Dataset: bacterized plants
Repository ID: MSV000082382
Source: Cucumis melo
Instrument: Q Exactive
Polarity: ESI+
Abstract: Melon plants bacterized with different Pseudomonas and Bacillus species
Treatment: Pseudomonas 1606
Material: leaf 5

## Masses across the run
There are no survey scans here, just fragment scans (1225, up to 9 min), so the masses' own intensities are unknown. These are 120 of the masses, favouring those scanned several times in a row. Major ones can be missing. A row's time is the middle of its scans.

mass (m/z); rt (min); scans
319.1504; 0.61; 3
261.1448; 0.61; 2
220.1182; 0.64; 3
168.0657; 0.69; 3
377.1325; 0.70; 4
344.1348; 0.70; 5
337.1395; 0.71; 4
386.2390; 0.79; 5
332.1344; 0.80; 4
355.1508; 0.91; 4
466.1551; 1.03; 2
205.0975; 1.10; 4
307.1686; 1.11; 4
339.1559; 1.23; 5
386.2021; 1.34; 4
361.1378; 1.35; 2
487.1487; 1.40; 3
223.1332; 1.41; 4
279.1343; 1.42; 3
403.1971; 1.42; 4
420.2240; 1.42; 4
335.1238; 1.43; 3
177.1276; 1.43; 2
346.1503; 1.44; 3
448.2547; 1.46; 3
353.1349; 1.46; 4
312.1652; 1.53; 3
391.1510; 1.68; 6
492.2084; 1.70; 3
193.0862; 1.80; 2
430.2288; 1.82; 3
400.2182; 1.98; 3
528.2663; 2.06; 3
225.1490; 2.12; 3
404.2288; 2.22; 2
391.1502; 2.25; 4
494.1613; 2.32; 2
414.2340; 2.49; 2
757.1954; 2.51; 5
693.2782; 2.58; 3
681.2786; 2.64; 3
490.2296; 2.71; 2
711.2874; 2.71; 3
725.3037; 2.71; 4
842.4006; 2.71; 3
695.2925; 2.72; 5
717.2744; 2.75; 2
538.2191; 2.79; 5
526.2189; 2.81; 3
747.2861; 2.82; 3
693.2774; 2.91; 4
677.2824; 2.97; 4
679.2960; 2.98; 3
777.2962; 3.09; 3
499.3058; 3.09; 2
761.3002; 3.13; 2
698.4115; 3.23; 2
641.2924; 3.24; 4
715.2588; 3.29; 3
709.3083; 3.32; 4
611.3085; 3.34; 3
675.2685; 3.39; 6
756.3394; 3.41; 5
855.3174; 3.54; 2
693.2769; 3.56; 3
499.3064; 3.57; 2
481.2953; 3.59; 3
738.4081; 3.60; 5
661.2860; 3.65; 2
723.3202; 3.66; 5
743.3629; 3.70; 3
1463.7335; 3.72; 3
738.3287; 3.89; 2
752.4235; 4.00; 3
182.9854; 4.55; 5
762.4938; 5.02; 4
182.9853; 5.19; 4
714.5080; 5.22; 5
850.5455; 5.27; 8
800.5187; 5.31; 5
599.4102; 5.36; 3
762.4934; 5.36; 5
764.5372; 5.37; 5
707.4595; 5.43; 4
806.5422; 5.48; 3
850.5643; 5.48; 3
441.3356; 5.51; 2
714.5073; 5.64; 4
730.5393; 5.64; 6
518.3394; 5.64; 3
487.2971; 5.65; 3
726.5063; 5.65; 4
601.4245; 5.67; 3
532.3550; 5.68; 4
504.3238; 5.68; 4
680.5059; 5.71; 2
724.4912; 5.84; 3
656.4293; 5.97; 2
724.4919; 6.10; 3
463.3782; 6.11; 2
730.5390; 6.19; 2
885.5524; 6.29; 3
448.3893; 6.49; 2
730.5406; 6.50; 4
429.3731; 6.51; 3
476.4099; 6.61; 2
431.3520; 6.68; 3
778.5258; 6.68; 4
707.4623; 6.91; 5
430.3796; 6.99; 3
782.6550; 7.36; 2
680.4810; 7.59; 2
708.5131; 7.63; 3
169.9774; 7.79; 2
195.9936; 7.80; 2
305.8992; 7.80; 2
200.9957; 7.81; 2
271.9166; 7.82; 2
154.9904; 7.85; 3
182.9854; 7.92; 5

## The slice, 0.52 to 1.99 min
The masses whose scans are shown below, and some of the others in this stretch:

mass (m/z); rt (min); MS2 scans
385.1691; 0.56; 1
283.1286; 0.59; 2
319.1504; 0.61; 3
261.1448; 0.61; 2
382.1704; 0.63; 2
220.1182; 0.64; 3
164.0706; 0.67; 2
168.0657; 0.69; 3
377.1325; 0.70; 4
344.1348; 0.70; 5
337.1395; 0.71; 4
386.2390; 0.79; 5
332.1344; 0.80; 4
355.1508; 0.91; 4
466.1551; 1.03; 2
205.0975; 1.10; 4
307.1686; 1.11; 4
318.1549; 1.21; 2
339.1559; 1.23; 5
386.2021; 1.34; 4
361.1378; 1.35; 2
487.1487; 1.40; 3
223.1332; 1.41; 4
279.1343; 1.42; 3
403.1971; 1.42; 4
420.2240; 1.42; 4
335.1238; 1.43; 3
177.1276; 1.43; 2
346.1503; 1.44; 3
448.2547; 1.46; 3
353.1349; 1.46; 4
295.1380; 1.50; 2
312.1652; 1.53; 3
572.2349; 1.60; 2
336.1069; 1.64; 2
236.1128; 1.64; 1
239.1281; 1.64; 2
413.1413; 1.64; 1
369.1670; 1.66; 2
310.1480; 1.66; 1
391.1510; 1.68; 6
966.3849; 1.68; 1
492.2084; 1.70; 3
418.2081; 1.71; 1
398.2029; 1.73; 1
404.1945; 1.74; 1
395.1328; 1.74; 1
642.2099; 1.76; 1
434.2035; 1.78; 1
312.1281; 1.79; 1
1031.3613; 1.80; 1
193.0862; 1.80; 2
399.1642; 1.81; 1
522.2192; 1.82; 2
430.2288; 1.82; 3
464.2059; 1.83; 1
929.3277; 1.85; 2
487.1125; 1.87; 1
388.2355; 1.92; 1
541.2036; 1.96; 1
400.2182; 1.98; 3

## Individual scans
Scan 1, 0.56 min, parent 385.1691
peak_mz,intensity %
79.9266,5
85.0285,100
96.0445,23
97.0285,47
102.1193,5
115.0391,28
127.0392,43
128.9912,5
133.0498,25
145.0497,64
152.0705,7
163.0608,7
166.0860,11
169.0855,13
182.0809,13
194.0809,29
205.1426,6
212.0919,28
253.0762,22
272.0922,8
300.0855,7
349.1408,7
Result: Tentative composition C15H29O11+. This scan alone may not settle the call. Confidence 0.66.

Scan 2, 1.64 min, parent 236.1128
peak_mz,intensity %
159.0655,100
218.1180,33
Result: [M+NH4]+ of C9H14O6; a weak lead is triacetin, CC(=O)OCC(COC(C)=O)OC(C)=O or something close to it. Confidence 0.52.
Candidates for C9H14O6 [M+NH4]+, with the chance of each: 48% triacetin, CC(=O)OCC(COC(C)=O)OC(C)=O; 52% other

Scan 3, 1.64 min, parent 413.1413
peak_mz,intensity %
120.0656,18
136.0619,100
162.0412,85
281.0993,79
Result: Mass differences fit C5H8O4 to 281.0993. Likely N6-Threonylcarbamoyladenosine, CC(O)C(NC(=O)Nc1ncnc2c1ncn2C1OC(CO)C(O)C1O)C(=O)O (C15H20N6O8, [M+H]+). Confidence 0.76. Likely class: Purine nucleosides.
Candidates for C15H20N6O8 [M+H]+, with the chance of each: 76% N6-Threonylcarbamoyladenosine, CC(O)C(NC(=O)Nc1ncnc2c1ncn2C1OC(CO)C(O)C1O)C(=O)O; 24% other

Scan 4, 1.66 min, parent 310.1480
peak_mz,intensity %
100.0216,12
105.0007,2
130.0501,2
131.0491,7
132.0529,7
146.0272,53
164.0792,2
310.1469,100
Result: The ion is C15H21N2O5+. What was isolated is the M+1 isotope of that ion.

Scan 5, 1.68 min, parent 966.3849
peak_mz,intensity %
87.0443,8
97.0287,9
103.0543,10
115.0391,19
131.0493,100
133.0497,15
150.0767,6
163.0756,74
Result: Tentative composition C42H64NO24+. Confidence 0.67.

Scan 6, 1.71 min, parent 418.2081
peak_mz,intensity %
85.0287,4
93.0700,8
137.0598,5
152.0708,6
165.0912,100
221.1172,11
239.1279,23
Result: C19H32NO9+; most likely C19H28O9 as [M+NH4]+. No structure assigned. Confidence 0.77.

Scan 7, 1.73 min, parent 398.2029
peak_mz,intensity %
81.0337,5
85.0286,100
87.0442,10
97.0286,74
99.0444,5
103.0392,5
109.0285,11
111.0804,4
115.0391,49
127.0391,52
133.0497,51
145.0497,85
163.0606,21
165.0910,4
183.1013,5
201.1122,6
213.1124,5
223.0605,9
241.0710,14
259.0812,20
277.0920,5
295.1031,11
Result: [M+NH4]+ of C16H28O10; a weak lead is C=C(C)CCOC1OC(COC2OCC(O)C(O)C2O)C(O)C(O)C1O or something close to it. Confidence 0.52. Likely class: Fatty Acyls.
Candidates for C16H28O10 [M+NH4]+, with the chance of each: 8% C=C(C)CCOC1OC(COC2OCC(O)C(O)C2O)C(O)C(O)C1O; 5% C=C(C)CCOC1OC(COC2OC(CO)C(O)C2O)C(O)C(O)C1O; 5% CCC=CCOC1OC(COC2OCC(O)C(O)C2O)C(O)C(O)C1O; 82% other

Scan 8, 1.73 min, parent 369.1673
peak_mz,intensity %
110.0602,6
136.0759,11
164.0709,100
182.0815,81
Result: Tentative composition C17H25N2O7+. This ion alone may not settle the call. Confidence 0.63.

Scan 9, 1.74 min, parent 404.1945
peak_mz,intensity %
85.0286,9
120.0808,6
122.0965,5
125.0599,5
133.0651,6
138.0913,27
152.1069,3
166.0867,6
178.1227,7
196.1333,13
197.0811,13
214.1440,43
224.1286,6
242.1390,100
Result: Low-mass fragments fit 166.0867 C9H12NO2+, 138.0913 C8H12NO+, 122.0965 C8H12N+, 120.0808 C8H10N+, 85.0286 C4H5O2+.

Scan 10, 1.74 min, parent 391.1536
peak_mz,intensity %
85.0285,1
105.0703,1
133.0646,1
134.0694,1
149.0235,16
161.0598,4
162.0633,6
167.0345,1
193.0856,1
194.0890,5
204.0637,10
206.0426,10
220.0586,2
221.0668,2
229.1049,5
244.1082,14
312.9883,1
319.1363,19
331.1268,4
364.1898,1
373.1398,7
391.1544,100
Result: Tentative composition C16H27N2O7S+. This ion alone may not settle the call. Confidence 0.65.

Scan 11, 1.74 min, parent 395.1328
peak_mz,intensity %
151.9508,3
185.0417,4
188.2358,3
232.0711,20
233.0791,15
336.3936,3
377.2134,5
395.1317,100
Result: Mass differences fit C6H10O5 to 233.0791. Fragments: 233.0791 C11H14NaO4+, 185.0417 C6H10NaO5+. [M+Na]+ of C17H24O9; probably Syringin, COc1cc(C=CCO)cc(OC)c1OC1OC(CO)C(O)C(O)C1O or a near isomer. Confidence 0.87. Likely class: Organooxygen compounds.

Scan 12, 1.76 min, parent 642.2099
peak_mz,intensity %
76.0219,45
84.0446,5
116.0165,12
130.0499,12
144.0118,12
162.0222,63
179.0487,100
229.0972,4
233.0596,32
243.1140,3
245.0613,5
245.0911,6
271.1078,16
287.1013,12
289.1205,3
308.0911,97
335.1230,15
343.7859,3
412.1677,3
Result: Fragment formulas: 162.0222 C5H8NO3S+, 130.0499 C5H8NO3+, 76.0219 C2H6NS+. Tentative composition C26H36N5O12S+. Confidence 0.62. Likely class: Carboxylic acids and derivatives.

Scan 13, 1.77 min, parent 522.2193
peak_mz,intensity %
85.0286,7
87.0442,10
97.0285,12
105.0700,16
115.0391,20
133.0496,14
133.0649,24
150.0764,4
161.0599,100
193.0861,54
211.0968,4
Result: C22H36NO13+; most likely C22H32O13 as [M+NH4]+. No structure assigned. Confidence 1.00. Likely class: Organooxygen compounds.
Candidates for C22H32O13 [M+NH4]+, with the chance of each: 28% Tinosinen, COc1cc(C=CCO)cc(OC)c1OC1OC(CO)C(O)C(OC2OCC(O)(CO)C2O)C1O; 19% COc1cc(C=CCO)cc(OC)c1OC1OC(CO)C(O)C(O)C1OC1OCC(O)(CO)C1O; 5% COc1cc(C=CCO)cc(OC2OC(CO)C(O)C(O)C2OC2OCC(O)(CO)C2O)c1OC; 5% COc1cc(C=CCO)cc(OC)c1OC1OCC(O)(COC2OC(CO)C(O)C(O)C2O)C1O; 5% COc1cc(C=CCO)cc(OC)c1OC1OC(COC2OCC(O)(CO)C2O)C(O)C(O)C1O; 38% other

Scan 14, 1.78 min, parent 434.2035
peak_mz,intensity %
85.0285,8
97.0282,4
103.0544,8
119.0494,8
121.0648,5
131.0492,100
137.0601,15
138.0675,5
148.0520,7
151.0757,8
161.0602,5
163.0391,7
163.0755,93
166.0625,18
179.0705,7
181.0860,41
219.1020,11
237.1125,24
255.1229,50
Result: Fragment formulas: 163.0755 C10H11O2+, 131.0492 C9H7O+. [M+NH4]+ of C19H28O10; a weak lead is COc1cc(C=CCO)ccc1OC(CO)COC1OC(CO)C(O)C(O)C1O or something close to it. Confidence 0.52.
Candidates for C19H28O10 [M+NH4]+, with the chance of each: 28% COc1cc(C=CCO)ccc1OC(CO)COC1OC(CO)C(O)C(O)C1O; 13% COc1cc(C=CCOC(CO)COC2OC(CO)C(O)C(O)C2O)ccc1O; 59% other

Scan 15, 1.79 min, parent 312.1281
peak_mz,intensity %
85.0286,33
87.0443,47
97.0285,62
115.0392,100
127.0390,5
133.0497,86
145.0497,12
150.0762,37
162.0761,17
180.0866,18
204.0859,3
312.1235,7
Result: Mass differences fit C5H8O4 to 180.0866, C6H10O5 to 150.0762. Low-mass fragments fit 150.0762 C5H12NO4+, 133.0497 C5H9O4+, 115.0392 C5H7O3+, 97.0285 C5H5O2+, 87.0443 C4H7O2+.

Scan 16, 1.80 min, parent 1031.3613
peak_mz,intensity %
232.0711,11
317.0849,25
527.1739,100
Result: Elutes with scan 13, and together they fit one molecule, C22H32O13, as [M+NH4]+ there and [2M+Na]+ here. So this ion is probably C44H64NaO26+.

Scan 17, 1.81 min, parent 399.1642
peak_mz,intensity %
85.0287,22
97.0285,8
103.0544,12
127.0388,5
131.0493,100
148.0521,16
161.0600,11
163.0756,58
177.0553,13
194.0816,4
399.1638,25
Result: The ion is C19H27O9+. This scan alone may not settle the call. Confidence 0.91.
Candidates for C19H28O10 [M+H-H2O]+, with the chance of each: 11% COc1cc(C=CCO)ccc1OC(CO)COC1OC(CO)C(O)C(O)C1O; 4% COc1cc(C=CCOC(CO)COC2OC(CO)C(O)C(O)C2O)ccc1O; 85% other

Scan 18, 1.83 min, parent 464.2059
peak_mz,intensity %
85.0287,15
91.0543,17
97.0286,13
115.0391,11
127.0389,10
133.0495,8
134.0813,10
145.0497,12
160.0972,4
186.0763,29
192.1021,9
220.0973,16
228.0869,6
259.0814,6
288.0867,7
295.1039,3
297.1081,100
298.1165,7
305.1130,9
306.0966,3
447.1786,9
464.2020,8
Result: Tentative composition C19H34N3O8S+. This ion alone may not settle the call. Confidence 0.51.

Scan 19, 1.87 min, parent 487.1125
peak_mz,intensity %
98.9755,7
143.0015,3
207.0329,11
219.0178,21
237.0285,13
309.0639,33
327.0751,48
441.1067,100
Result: Likely metal adduct ion. Confidence 0.55.

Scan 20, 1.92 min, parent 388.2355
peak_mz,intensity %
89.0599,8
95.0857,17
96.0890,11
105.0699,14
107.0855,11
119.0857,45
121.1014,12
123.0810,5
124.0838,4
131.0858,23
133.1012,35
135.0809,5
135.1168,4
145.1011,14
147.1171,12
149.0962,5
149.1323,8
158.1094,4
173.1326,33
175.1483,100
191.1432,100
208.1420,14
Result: Low-mass fragments fit 173.1326 C13H17+, 133.1012 C10H13+, 131.0858 C10H11+, 119.0857 C9H11+, 95.0857 C7H11+.

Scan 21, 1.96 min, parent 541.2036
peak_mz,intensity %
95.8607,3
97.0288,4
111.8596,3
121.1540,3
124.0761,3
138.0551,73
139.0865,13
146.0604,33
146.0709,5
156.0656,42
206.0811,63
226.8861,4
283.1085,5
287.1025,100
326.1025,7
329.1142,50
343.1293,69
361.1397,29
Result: Mass differences fit C6H12O6 to 361.1397. Low-mass fragments fit 156.0656 C7H10NO3+, 139.0865 C7H11N2O+, 138.0551 C7H8NO2+. Candidate ion formulas, none certain: C24H33N2O12+ 0.41.

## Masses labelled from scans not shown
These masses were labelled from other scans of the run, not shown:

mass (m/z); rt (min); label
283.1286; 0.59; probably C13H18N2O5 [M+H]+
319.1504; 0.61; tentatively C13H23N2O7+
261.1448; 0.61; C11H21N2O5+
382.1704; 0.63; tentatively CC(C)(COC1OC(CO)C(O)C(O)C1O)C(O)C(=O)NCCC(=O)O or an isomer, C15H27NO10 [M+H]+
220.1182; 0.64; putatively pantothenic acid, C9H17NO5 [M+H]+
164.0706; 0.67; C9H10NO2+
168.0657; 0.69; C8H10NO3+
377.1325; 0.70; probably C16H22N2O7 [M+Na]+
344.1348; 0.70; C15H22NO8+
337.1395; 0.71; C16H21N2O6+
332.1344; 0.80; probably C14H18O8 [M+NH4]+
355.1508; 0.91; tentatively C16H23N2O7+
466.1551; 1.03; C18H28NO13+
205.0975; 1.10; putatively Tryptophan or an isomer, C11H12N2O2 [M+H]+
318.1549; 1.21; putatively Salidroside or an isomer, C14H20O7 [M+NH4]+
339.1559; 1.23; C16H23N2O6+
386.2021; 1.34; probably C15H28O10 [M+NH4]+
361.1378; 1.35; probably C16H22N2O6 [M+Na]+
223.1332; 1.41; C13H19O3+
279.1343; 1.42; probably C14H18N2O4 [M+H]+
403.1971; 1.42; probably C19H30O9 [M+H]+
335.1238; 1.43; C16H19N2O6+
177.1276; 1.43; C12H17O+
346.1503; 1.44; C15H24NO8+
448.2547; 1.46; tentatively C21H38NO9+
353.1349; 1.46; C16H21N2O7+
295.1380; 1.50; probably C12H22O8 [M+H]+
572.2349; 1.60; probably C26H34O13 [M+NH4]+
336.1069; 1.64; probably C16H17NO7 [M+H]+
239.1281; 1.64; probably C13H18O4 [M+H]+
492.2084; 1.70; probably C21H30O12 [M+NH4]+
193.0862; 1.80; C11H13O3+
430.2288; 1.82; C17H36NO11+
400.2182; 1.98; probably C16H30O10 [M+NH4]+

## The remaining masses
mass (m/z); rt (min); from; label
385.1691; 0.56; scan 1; tentatively C15H29O11+
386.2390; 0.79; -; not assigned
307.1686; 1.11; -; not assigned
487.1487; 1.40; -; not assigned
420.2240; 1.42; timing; probably [M+NH4]+ of the molecule that gives 403.1971 (C19H30O9)
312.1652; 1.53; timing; probably [M+NH4]+ of the molecule that gives 295.1380 (C12H22O8)
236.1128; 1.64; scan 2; tentatively triacetin or an isomer, C9H14O6 [M+NH4]+
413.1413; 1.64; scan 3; likely N6-Threonylcarbamoyladenosine, C15H20N6O8 [M+H]+
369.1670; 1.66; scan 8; tentatively C17H25N2O7+
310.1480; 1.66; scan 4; perhaps an isotope peak of C15H21N2O5+
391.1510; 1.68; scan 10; tentatively C16H27N2O7S+
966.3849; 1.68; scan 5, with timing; probably [2M+NH4]+ of the molecule that gives 492.2084 (C21H30O12)
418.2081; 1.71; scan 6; probably C19H28O9 [M+NH4]+
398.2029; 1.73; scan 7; tentatively C=C(C)CCOC1OC(COC2OCC(O)C(O)C2O)C(O)C(O)C1O or an isomer, C16H28O10 [M+NH4]+
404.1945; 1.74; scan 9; not assigned
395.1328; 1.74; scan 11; likely Syringin or an isomer, C17H24O9 [M+Na]+
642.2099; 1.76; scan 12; tentatively C26H36N5O12S+
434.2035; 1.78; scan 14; tentatively COc1cc(C=CCO)ccc1OC(CO)COC1OC(CO)C(O)C(O)C1O or an isomer, C19H28O10 [M+NH4]+
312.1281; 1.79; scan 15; not assigned
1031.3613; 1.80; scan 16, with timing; probably [2M+Na]+ of the molecule that gives 522.2192 (C22H32O13)
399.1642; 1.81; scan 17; probably C19H27O9+
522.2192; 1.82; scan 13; probably C22H32O13 [M+NH4]+
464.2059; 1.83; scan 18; tentatively C19H34N3O8S+
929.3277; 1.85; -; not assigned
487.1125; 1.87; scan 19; probably a metal adduct ion
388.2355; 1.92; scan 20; not assigned
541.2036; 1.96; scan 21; not assigned

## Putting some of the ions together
- At 1.42 min, 2 masses probably come from one molecule, C19H30O9: 403.1971 [M+H]+ and 420.2240 [M+NH4]+.
- At 1.50 min, 2 masses probably come from one molecule, C12H22O8: 295.1380 [M+H]+ and 312.1652 [M+NH4]+.
- At 1.70 min, 2 masses probably come from one molecule, C21H30O12: 492.2084 [M+NH4]+ and 966.3849 [2M+NH4]+.
- At 1.82 min, 2 masses probably come from one molecule, C22H32O13: 522.2192 [M+NH4]+ and 1031.3613 [2M+Na]+.